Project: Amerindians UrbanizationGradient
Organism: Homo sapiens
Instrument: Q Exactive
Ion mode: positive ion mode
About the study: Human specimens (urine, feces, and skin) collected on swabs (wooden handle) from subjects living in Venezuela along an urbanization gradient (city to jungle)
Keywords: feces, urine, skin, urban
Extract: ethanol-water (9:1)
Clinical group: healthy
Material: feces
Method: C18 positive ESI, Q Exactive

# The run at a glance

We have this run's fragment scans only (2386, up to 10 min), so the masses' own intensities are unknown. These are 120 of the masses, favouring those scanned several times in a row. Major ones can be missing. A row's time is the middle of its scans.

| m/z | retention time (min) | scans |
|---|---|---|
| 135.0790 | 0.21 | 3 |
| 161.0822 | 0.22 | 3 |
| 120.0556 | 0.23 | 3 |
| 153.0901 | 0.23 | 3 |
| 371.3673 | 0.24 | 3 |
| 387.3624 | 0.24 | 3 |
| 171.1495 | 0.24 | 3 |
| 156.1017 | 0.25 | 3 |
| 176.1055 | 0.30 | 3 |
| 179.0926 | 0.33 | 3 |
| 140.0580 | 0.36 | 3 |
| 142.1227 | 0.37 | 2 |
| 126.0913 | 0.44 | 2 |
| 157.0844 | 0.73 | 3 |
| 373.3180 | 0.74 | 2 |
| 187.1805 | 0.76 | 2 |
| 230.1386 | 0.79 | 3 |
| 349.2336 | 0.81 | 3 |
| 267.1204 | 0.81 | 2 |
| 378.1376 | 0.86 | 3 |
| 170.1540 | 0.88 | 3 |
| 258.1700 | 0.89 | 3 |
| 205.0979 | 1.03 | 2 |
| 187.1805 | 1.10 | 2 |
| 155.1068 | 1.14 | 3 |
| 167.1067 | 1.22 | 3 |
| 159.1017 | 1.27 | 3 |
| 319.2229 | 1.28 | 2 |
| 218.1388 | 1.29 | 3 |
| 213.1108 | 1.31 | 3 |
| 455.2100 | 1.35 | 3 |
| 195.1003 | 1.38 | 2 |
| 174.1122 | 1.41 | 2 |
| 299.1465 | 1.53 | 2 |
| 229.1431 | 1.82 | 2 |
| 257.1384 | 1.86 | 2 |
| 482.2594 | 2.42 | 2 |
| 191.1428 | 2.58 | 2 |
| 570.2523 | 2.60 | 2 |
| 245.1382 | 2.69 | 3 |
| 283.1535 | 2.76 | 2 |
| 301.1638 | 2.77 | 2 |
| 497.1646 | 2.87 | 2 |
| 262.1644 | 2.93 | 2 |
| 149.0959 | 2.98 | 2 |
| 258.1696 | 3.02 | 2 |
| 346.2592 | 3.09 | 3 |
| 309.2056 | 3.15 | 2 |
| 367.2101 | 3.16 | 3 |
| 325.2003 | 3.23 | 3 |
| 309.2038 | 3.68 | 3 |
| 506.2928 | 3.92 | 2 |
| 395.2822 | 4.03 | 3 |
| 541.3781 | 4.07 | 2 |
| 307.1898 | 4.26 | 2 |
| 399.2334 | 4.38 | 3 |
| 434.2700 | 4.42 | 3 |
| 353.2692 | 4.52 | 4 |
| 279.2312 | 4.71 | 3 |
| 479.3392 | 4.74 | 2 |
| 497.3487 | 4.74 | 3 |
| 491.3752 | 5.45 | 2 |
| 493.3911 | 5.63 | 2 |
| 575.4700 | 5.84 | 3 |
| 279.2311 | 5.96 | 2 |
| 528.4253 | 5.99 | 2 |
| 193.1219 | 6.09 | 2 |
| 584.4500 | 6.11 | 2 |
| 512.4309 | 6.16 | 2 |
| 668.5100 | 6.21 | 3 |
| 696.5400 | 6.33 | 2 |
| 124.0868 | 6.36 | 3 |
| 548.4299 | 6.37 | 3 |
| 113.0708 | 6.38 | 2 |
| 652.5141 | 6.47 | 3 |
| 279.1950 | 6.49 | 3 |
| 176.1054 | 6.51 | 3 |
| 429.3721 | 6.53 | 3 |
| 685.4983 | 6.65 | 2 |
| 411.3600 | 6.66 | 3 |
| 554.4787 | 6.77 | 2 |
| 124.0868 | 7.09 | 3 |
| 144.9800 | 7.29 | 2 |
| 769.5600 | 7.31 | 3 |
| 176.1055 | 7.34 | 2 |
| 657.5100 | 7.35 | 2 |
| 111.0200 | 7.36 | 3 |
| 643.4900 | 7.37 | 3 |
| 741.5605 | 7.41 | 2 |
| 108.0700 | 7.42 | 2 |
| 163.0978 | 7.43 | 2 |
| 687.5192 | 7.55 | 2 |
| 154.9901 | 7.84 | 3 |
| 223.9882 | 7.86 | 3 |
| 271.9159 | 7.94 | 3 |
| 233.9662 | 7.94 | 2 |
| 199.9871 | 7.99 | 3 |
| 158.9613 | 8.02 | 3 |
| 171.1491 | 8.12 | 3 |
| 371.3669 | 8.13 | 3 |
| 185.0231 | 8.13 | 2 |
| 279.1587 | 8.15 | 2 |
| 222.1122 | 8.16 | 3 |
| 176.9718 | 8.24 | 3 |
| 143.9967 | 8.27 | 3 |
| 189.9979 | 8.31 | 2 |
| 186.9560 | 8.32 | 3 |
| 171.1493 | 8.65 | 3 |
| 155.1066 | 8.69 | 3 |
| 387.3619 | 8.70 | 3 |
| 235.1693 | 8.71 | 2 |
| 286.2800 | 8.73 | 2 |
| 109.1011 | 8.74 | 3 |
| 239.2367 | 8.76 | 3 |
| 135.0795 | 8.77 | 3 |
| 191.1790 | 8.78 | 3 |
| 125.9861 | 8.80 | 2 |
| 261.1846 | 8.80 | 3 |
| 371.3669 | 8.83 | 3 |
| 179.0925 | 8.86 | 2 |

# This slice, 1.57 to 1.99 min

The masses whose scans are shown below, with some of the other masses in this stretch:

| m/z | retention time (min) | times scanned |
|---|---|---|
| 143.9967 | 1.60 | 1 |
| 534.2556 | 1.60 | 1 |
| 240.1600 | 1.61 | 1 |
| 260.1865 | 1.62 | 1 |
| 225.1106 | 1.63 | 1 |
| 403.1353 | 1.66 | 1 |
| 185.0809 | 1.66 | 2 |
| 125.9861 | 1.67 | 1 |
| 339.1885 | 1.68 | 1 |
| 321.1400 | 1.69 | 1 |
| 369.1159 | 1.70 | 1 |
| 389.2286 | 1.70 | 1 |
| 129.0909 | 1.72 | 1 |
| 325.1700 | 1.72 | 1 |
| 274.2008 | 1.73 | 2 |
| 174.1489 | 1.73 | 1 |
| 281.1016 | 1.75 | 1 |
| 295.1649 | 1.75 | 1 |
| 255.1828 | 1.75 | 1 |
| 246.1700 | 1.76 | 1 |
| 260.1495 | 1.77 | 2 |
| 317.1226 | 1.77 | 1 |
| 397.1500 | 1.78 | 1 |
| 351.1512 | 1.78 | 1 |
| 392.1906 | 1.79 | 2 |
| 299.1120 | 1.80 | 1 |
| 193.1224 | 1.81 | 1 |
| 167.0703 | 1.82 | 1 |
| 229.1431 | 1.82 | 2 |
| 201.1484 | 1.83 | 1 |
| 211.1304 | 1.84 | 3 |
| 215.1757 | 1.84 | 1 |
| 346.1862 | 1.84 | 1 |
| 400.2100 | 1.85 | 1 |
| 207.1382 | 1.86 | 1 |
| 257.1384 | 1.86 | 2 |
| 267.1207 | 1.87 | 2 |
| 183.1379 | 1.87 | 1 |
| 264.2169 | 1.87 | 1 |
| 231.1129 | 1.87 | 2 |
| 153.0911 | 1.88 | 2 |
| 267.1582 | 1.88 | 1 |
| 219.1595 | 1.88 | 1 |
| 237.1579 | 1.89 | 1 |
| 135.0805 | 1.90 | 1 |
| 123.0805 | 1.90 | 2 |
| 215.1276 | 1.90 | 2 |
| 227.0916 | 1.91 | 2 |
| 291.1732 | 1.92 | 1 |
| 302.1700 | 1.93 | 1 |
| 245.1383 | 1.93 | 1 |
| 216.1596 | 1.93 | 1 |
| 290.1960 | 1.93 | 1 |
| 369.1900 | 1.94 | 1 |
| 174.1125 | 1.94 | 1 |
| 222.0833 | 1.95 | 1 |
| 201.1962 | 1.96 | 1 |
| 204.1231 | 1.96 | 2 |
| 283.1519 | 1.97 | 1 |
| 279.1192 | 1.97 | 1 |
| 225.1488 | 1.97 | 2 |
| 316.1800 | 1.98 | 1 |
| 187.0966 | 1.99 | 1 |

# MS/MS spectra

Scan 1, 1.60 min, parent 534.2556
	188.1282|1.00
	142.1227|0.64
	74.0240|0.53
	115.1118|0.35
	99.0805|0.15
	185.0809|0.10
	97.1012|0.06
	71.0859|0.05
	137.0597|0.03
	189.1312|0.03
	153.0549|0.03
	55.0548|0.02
Small ions: 97.1012 C7H13+, 74.0240 C2H4NO2+, 71.0859 C5H11+. Formula candidates: C24H40NO12+ 0.47.

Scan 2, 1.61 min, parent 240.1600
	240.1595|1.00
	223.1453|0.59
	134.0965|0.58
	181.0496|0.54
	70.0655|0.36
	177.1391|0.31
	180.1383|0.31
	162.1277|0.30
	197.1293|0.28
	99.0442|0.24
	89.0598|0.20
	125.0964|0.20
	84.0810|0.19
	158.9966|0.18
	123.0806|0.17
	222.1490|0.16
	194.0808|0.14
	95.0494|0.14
Tentative composition C13H22NO3+. This scan alone may not settle the call. (p = 0.80).
Peak formulas, by exact mass: m/z 70.0655 C4H8N+ | m/z 84.0810 C5H10N+ | m/z 95.0494 C6H7O+ | m/z 99.0442 C5H7O2+ | m/z 134.0965 C9H12N+ | m/z 162.1277 C11H16N+ (C2H6O3 lost) | m/z 180.1383 C11H18NO+ (C2H4O2 lost) | m/z 222.1490 C13H20NO2+ (H2O lost) | m/z 240.1595 C13H22NO3+ (precursor)

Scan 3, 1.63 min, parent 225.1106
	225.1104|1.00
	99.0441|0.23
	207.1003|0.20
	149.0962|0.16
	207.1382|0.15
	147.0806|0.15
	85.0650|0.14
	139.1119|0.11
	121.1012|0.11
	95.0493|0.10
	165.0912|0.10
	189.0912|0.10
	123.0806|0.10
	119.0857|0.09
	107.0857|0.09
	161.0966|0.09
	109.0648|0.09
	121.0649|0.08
Neutral losses: H2O to 207.1003. Small ions: 119.0857 C9H11+, 107.0857 C8H11+.

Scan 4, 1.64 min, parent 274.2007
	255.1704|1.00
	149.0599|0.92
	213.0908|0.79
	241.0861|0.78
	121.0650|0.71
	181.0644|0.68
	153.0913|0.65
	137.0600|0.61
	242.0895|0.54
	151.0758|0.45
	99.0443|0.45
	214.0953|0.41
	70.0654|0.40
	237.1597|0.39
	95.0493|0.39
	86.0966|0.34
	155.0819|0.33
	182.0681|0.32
Composition C14H28NO4+; not identified further. This scan alone may not settle the call. Some main peaks are unassigned, so the spectrum may be mixed.

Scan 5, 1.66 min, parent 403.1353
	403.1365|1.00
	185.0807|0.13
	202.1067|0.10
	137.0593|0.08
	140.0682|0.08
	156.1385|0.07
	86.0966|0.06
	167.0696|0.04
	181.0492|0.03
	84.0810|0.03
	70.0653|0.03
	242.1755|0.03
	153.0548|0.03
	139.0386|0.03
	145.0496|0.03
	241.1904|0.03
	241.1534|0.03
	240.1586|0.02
Small ions: 86.0966 C5H12N+, 84.0810 C5H10N+, 70.0653 C4H8N+. Commonly read as 86.0966 (leucine or isoleucine immonium), 84.0810 (lysine or pipecolate immonium), 70.0653 (proline immonium), though other structures fit. Formula candidates: C16H23N2O10+ 0.18; C17H27N2O5S2+ 0.13.

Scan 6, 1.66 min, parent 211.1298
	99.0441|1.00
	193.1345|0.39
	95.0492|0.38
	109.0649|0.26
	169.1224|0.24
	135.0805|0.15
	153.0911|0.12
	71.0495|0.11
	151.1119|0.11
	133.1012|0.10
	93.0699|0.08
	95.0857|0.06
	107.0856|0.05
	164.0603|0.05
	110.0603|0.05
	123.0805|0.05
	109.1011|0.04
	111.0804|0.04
Small ions: 71.0495 C4H7O+.

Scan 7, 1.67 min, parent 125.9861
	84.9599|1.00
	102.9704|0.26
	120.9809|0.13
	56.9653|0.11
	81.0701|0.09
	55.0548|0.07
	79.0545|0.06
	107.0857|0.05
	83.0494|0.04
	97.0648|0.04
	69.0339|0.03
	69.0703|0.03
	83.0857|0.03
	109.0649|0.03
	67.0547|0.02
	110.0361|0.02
Probably not a sample metabolite as such: calcium adduct ion, CaC3H4NO2+. (p = 0.65)

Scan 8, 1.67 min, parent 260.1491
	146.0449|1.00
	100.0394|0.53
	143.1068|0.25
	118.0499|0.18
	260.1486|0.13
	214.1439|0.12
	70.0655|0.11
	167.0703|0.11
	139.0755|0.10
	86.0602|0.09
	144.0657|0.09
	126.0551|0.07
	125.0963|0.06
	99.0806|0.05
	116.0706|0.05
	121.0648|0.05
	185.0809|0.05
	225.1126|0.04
Likely formula C12H21NO5 ([M+H]+, ion C12H22NO5+). (p = 0.90). Class: Carboxylic acids and derivatives.
Peak formulas, by exact mass: m/z 70.0655 C4H8N+ | m/z 86.0602 C4H8NO+ | m/z 99.0806 C6H11O+ | m/z 100.0394 C4H6NO2+ | m/z 116.0706 C5H10NO2+ | m/z 118.0499 C4H8NO3+ | m/z 121.0648 C8H9O+ | m/z 126.0551 C6H8NO2+ | m/z 139.0755 C8H11O2+ | m/z 143.1068 C8H15O2+ | m/z 144.0657 C6H10NO3+ | m/z 146.0449 C5H8NO4+ | m/z 167.0703 C9H11O3+ | m/z 185.0809 C9H13O4+ (C3H9NO lost) | m/z 214.1439 C11H20NO3+ (CH2O2 lost) | m/z 225.1126 C12H17O4+ (H2O + NH3 lost) | m/z 260.1486 C12H22NO5+ (precursor)

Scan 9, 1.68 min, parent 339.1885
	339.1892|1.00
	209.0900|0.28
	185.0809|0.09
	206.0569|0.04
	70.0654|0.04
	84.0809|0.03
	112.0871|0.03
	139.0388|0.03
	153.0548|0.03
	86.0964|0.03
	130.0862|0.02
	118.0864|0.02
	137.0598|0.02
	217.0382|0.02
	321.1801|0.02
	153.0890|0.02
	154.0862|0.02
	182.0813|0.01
Small ions: 118.0864 C5H12NO2+, 86.0964 C5H12N+, 84.0809 C5H10N+, 70.0654 C4H8N+.

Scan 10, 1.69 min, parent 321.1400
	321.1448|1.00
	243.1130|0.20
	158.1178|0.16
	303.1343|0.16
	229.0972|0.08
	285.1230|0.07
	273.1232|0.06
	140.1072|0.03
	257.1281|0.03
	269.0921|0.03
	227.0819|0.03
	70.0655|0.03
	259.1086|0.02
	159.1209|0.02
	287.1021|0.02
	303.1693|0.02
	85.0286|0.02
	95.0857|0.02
Small ions: 95.0857 C7H11+, 85.0286 C4H5O2+, 70.0655 C4H8N+.

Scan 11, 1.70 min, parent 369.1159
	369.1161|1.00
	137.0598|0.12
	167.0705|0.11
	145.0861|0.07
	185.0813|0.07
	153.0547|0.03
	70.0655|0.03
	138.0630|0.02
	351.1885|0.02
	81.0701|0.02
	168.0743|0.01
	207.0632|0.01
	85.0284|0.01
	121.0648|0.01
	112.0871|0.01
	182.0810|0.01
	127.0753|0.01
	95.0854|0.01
Neutral losses: C6H10O5 to 207.0632. Small ions: 95.0854 C7H11+, 85.0284 C4H5O2+, 81.0701 C6H9+, 70.0655 C4H8N+. Commonly read as 70.0655 (proline immonium), though other structures fit.

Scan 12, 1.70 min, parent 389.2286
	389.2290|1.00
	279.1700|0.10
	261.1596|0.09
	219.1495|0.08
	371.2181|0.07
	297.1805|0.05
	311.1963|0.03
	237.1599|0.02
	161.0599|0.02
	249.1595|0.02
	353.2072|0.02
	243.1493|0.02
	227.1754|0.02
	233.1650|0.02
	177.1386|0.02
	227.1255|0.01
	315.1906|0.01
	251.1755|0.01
Neutral losses: H2O to 371.2181, 2 H2O to 353.2072, C6H10O5 to 227.1754.

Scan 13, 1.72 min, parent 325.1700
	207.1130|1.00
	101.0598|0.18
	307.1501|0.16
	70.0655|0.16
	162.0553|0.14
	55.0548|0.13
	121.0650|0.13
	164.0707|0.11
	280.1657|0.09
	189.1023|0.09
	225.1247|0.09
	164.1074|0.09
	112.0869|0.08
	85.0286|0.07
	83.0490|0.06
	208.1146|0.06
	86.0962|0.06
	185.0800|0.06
Small ions: 164.1074 C10H14NO+, 86.0962 C5H12N+, 85.0286 C4H5O2+, 70.0655 C4H8N+, 55.0548 C4H7+. Commonly read as 70.0655 (proline immonium), though other structures fit.

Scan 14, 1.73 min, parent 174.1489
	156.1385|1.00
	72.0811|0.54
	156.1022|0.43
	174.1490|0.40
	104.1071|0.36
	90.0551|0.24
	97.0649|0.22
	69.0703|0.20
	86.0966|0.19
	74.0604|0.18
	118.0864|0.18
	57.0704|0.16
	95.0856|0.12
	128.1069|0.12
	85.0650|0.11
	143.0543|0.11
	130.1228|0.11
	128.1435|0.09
Likely formula C9H19NO2 ([M+H]+, ion C9H20NO2+). (p = 0.79).
Chance of each structure for C9H19NO2 [M+H]+: 9-aminononanoic acid, NCCCCCCCCC(=O)O: 0.11 | not listed: 0.89
Peak formulas, by exact mass: m/z 57.0704 C4H9+ | m/z 69.0703 C5H9+ | m/z 72.0811 C4H10N+ | m/z 74.0604 C3H8NO+ | m/z 85.0650 C5H9O+ (C4H11NO lost) | m/z 86.0966 C5H12N+ (C4H8O2 lost) | m/z 90.0551 C3H8NO2+ (C6H12 lost) | m/z 95.0856 C7H11+ | m/z 97.0649 C6H9O+ | m/z 104.1071 C5H14NO+ (C4H6O lost) | m/z 118.0864 C5H12NO2+ (C4H8 lost) | m/z 128.1069 C7H14NO+ (C2H6O lost) | m/z 128.1435 C8H18N+ (CH2O2 lost) | m/z 130.1228 C7H16NO+ (C2H4O lost) | m/z 156.1385 C9H18NO+ (H2O lost) | m/z 174.1490 C9H20NO2+ (precursor)

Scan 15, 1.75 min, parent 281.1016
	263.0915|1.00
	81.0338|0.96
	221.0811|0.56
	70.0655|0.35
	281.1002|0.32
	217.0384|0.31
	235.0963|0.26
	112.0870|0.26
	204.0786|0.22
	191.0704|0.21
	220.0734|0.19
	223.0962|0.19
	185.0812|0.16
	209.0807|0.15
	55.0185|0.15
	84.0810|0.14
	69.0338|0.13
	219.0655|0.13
Neutral losses: H2O to 263.0915, CH2O2 to 235.0963, C2H4O2 to 221.0811. Small ions: 84.0810 C5H10N+, 70.0655 C4H8N+, 69.0338 C4H5O+, 55.0185 C3H3O+. Commonly read as 70.0655 (proline immonium), though other structures fit.

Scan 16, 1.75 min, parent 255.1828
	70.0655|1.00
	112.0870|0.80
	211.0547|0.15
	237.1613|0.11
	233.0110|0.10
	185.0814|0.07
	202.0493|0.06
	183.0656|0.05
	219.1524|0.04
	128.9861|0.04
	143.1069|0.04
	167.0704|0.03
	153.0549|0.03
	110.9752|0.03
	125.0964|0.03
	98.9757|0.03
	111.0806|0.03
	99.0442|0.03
Tentative composition C12H23N4O2+. (p = 0.64).
Peak formulas, by exact mass: m/z 70.0655 C4H8N+ | m/z 112.0870 C5H10N3+

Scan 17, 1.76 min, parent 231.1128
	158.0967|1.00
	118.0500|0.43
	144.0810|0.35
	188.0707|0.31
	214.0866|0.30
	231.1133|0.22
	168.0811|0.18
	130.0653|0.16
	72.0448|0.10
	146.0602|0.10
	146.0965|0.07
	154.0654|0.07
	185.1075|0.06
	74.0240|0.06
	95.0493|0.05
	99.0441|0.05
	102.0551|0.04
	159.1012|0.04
[M+H]+ of C13H14N2O2; best candidate, uncertain: Tetrahydroharman-3-carboxylic acid, CC1NC(C(=O)O)Cc2c1[nH]c1ccccc21. (p = 0.52). Class: Harmala alkaloids.
Chance of each structure for C13H14N2O2 [M+H]+: Tetrahydroharman-3-carboxylic acid, CC1NC(C(=O)O)Cc2c1[nH]c1ccccc21: 0.52 | not listed: 0.48
Peak formulas, by exact mass: m/z 72.0448 C3H6NO+ | m/z 74.0240 C2H4NO2+ | m/z 95.0493 C6H7O+ | m/z 99.0441 C5H7O2+ | m/z 102.0551 C4H8NO2+ | m/z 130.0653 C9H8N+ | m/z 144.0810 C10H10N+ (C3H5NO2 lost) | m/z 146.0602 C9H8NO+ (C4H7NO lost) | m/z 146.0965 C10H12N+ (C3H3NO2 lost) | m/z 154.0654 C11H8N+ (C2H7NO2 lost) | m/z 158.0967 C11H12N+ (C2H3NO2 lost) | m/z 168.0811 C12H10N+ (CH5NO2 lost) | m/z 185.1075 C12H13N2+ (CH2O2 lost) | m/z 188.0707 C11H10NO2+ (C2H5N lost) | m/z 214.0866 C13H12NO2+ (NH3 lost) | m/z 231.1133 C13H15N2O2+ (precursor)

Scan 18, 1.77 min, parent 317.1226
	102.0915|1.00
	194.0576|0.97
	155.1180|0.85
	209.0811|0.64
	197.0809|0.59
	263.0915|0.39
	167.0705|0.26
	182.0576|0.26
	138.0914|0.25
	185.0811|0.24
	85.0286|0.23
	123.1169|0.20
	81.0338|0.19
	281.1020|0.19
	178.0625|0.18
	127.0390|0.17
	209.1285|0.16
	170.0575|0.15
Likely formula C14H20O8 ([M+H]+, ion C14H21O8+). This scan alone may not settle the call. (p = 0.86).
Peak formulas, by exact mass: m/z 81.0338 C5H5O+ | m/z 85.0286 C4H5O2+ | m/z 123.1169 C9H15+ | m/z 127.0390 C6H7O3+ | m/z 167.0705 C9H11O3+ | m/z 170.0575 C8H10O4+• | m/z 178.0625 C10H10O3+• | m/z 182.0576 C9H10O4+• | m/z 185.0811 C9H13O4+ | m/z 194.0576 C10H10O4+• | m/z 197.0809 C10H13O4+ | m/z 209.0811 C11H13O4+ | m/z 263.0915 C14H15O5+ (3 H2O lost) | m/z 281.1020 C14H17O6+ (2 H2O lost)

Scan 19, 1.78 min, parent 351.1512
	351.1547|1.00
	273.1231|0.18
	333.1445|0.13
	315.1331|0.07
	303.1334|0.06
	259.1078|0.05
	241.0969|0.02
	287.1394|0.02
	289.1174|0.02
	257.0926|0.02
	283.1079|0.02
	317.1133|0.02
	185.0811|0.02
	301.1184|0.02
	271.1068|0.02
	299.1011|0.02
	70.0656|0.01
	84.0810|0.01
Small ions: 84.0810 C5H10N+, 70.0656 C4H8N+.

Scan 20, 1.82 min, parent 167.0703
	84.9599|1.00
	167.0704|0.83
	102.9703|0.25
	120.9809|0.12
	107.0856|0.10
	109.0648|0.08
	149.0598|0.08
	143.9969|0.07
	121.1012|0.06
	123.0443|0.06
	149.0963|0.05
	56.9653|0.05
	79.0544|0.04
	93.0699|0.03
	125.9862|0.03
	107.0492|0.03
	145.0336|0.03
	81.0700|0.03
Likely formula C9H10O3 ([M+H]+, ion C9H11O3+). Some main peaks are unassigned, so the spectrum may be mixed.

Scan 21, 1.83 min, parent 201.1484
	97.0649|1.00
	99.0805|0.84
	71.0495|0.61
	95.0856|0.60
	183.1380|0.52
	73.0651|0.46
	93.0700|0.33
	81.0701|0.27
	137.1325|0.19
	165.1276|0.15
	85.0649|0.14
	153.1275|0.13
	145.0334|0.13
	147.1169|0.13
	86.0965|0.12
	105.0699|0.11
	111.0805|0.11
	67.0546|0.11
Neutral losses: H2O to 183.1380, 2 H2O to 165.1276, CH2O2 + H2O to 137.1325. Small ions: 137.1325 C10H17+, 95.0856 C7H11+, 81.0701 C6H9+, 71.0495 C4H7O+, 67.0546 C5H7+.

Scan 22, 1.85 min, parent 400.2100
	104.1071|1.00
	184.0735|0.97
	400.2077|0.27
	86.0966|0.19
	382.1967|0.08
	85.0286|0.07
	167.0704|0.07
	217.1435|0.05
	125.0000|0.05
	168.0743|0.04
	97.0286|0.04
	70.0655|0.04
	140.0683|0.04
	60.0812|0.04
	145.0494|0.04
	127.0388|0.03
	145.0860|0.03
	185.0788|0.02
Tentatively the lipid LPC 8:0;O (C16H34NO8P, [M+H]+). (p = 0.62).
Peak formulas, by exact mass: m/z 85.0286 C4H5O2+ | m/z 86.0966 C5H12N+ | m/z 104.1071 C5H14NO+ | m/z 125.0000 C2H6O4P+ | m/z 167.0704 C9H11O3+ | m/z 184.0735 C5H15NO4P+ | m/z 217.1435 C11H21O4+ | m/z 382.1967 C16H33NO7P+ (H2O lost) | m/z 400.2077 C16H35NO8P+ (precursor)

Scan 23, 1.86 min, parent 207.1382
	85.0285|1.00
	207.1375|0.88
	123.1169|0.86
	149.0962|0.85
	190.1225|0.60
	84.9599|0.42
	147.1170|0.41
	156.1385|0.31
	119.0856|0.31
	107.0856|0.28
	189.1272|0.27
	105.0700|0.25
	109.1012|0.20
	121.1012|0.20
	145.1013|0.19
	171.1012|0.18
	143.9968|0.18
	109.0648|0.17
Likely formula C13H18O2 ([M+H]+, ion C13H19O2+). (p = 0.85).
Peak formulas, by exact mass: m/z 85.0285 C4H5O2+ | m/z 105.0700 C8H9+ | m/z 107.0856 C8H11+ | m/z 109.0648 C7H9O+ (C6H10O lost) | m/z 109.1012 C8H13+ (C5H6O2 lost) | m/z 119.0856 C9H11+ (C4H8O2 lost) | m/z 123.1169 C9H15+ (C4H4O2 lost) | m/z 149.0962 C10H13O+ (C3H6O lost) | m/z 189.1272 C13H17O+ (H2O lost) | m/z 207.1375 C13H19O2+ (precursor)

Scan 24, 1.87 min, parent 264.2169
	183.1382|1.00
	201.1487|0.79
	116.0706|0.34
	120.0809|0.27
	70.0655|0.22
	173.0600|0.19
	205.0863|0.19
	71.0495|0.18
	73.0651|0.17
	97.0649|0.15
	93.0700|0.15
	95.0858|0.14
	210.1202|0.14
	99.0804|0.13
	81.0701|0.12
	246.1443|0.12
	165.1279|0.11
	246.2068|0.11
Tentative composition C13H30NO4+. (p = 0.71).
Peak formulas, by exact mass: m/z 71.0495 C4H7O+ | m/z 73.0651 C4H9O+ | m/z 81.0701 C6H9+ | m/z 93.0700 C7H9+ | m/z 95.0858 C7H11+ | m/z 97.0649 C6H9O+ | m/z 99.0804 C6H11O+ | m/z 165.1279 C11H17O+ | m/z 183.1382 C11H19O2+ | m/z 201.1487 C11H21O3+ | m/z 246.2068 C13H28NO3+ (H2O lost)

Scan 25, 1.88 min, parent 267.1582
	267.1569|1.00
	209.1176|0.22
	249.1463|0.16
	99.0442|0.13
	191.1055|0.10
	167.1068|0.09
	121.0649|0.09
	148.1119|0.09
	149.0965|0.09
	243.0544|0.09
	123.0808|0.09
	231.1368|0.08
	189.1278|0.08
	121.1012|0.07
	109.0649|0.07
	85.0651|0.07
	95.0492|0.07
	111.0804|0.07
Neutral losses: 2 H2O to 231.1368. Small ions: 149.0965 C10H13O+, 148.1119 C10H14N+.

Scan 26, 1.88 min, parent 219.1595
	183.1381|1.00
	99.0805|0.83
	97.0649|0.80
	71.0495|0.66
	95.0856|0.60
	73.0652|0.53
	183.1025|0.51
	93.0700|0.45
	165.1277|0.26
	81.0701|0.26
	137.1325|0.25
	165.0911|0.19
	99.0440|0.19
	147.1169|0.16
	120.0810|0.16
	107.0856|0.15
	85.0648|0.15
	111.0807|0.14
Neutral losses: 2 H2O to 183.1381, 3 H2O to 165.1277. Small ions: 120.0810 C8H10N+, 73.0652 C4H9O+, 71.0495 C4H7O+. Commonly read as 120.0810 (phenylalanine immonium), though other structures fit.

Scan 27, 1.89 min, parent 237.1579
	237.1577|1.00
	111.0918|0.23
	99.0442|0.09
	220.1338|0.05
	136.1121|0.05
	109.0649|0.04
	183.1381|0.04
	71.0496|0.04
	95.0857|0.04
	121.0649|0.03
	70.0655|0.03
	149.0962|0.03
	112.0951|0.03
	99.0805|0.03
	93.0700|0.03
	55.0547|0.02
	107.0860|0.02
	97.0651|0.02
Likely formula C11H22N2O2 ([M+Na]+, ion C11H22N2NaO2+). (p = 0.84). Class: Carboxylic acids and derivatives. This ion alone may not settle the call.
Peak formulas, by exact mass: m/z 55.0547 C4H7+ | m/z 70.0655 C4H8N+ | m/z 71.0496 C4H7O+ | m/z 93.0700 C7H9+ | m/z 95.0857 C7H11+ | m/z 97.0651 C6H9O+ | m/z 99.0442 C5H7O2+ | m/z 99.0805 C6H11O+ | m/z 107.0860 C8H11+ | m/z 109.0649 C7H9O+ | m/z 111.0918 C6H11N2+ | m/z 121.0649 C8H9O+ | m/z 136.1121 C9H14N+ | m/z 149.0962 C10H13O+ | m/z 183.1381 C11H19O2+ (H3N2Na lost) | m/z 237.1577 C11H22N2NaO2+ (precursor)

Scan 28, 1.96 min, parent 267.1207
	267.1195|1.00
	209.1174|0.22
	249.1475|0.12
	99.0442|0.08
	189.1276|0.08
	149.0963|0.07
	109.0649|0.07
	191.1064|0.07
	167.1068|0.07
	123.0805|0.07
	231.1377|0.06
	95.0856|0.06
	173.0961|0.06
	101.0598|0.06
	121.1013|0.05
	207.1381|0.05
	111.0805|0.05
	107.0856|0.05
Likely formula C12H20O5 ([M+Na]+, ion C12H20NaO5+). (p = 0.87).
Peak formulas, by exact mass: m/z 95.0856 C7H11+ | m/z 99.0442 C5H7O2+ | m/z 101.0598 C5H9O2+ | m/z 107.0856 C8H11+ | m/z 109.0649 C7H9O+ | m/z 111.0805 C7H11O+ | m/z 149.0963 C10H13O+ | m/z 167.1068 C10H15O2+ | m/z 173.0961 C12H13O+ | m/z 191.1064 C12H15O2+ | m/z 209.1174 C12H17O3+ | m/z 267.1195 C12H20NaO5+ (precursor)

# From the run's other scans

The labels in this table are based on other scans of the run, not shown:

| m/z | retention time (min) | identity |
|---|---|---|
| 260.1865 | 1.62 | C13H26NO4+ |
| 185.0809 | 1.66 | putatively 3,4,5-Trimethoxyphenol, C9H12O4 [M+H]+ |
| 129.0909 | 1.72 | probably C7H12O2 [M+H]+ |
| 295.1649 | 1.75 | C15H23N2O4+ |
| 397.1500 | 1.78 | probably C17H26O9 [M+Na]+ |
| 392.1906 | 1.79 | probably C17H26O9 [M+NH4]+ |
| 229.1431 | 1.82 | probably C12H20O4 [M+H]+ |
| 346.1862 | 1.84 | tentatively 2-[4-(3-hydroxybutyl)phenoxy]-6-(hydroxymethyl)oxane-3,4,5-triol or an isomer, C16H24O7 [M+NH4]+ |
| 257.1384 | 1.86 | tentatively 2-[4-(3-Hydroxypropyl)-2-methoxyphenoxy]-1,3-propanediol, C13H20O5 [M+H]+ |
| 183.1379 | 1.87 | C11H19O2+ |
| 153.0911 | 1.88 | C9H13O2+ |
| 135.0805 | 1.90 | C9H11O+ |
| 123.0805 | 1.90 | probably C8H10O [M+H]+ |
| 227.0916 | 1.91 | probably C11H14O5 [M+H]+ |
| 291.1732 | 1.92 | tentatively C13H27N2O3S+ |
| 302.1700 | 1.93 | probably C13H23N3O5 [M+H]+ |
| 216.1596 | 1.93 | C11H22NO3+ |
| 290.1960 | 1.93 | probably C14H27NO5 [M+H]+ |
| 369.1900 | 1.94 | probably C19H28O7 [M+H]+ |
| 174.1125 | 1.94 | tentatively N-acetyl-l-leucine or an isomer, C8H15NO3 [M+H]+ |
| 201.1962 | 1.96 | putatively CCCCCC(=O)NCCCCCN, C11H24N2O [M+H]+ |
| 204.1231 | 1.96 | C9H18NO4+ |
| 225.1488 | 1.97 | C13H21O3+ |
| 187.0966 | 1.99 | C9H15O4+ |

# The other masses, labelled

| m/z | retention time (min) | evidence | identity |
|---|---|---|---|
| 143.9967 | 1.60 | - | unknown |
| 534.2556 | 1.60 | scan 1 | unknown |
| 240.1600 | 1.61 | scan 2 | tentatively C13H22NO3+ |
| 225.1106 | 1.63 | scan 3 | unknown |
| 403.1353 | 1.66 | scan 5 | unknown |
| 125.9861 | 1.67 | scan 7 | probably a calcium adduct ion |
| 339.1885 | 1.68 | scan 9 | unknown |
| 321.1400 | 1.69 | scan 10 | unknown |
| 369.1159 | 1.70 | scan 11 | unknown |
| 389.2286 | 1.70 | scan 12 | unknown |
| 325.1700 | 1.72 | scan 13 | unknown |
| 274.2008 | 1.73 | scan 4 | probably C14H28NO4+ (the spectrum may be mixed) |
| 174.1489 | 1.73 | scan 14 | probably C9H19NO2 [M+H]+ |
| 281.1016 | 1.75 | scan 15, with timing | probably [M+H-2H2O]+ of the molecule that gives 317.1226 (C14H20O8) |
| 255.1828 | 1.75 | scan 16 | tentatively C12H23N4O2+ |
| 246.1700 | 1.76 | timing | probably [M+NH4]+ of the molecule that gives 229.1431 (C12H20O4) |
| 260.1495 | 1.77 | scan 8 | probably C12H21NO5 [M+H]+ |
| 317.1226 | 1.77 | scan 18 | probably C14H20O8 [M+H]+ |
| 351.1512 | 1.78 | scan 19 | unknown |
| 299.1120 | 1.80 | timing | probably [M+H-H2O]+ of the molecule that gives 317.1226 (C14H20O8) |
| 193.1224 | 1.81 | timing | probably [M+H-2H2O]+ of the molecule that gives 229.1431 (C12H20O4) |
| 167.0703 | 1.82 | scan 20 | probably C9H10O3 [M+H]+ (the spectrum may be mixed) |
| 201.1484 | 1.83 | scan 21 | unknown |
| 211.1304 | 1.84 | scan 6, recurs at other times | unknown (perhaps background, or a peak's tail) |
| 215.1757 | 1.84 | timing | probably [M+H]+ of the molecule that gives 237.1579 (C11H22N2O2) |
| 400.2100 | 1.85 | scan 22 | tentatively LPC 8:0;O, C16H34NO8P [M+H]+ |
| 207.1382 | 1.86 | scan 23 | probably C13H18O2 [M+H]+ |
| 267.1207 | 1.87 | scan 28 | probably C12H20O5 [M+Na]+ |
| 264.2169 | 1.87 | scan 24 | tentatively C13H30NO4+ |
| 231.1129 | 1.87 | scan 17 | tentatively Tetrahydroharman-3-carboxylic acid, C13H14N2O2 [M+H]+ |
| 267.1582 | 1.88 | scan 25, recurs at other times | unknown (perhaps background, or a peak's tail) |
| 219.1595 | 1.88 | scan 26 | unknown |
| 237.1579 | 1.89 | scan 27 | probably C11H22N2O2 [M+Na]+ |
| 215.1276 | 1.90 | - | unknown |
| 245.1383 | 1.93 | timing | probably [M+H]+ of the molecule that gives 267.1207 (C12H20O5) |
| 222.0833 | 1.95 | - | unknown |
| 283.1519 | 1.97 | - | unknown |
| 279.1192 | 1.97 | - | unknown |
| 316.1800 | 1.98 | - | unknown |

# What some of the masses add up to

- At 1.77 min, 3 masses probably come from one molecule, C14H20O8: 317.1226 [M+H]+, 299.1120 [M+H-H2O]+ and 281.1016 [M+H-2H2O]+.
- At 1.82 min, 3 masses probably come from one molecule, C12H20O4: 229.1431 [M+H]+, 246.1700 [M+NH4]+ and 193.1224 [M+H-2H2O]+.
- At 1.87 min, 2 masses probably come from one molecule, C12H20O5: 267.1207 [M+Na]+ and 245.1383 [M+H]+.
- At 1.89 min, 2 masses probably come from one molecule, C11H22N2O2: 237.1579 [M+Na]+ and 215.1757 [M+H]+.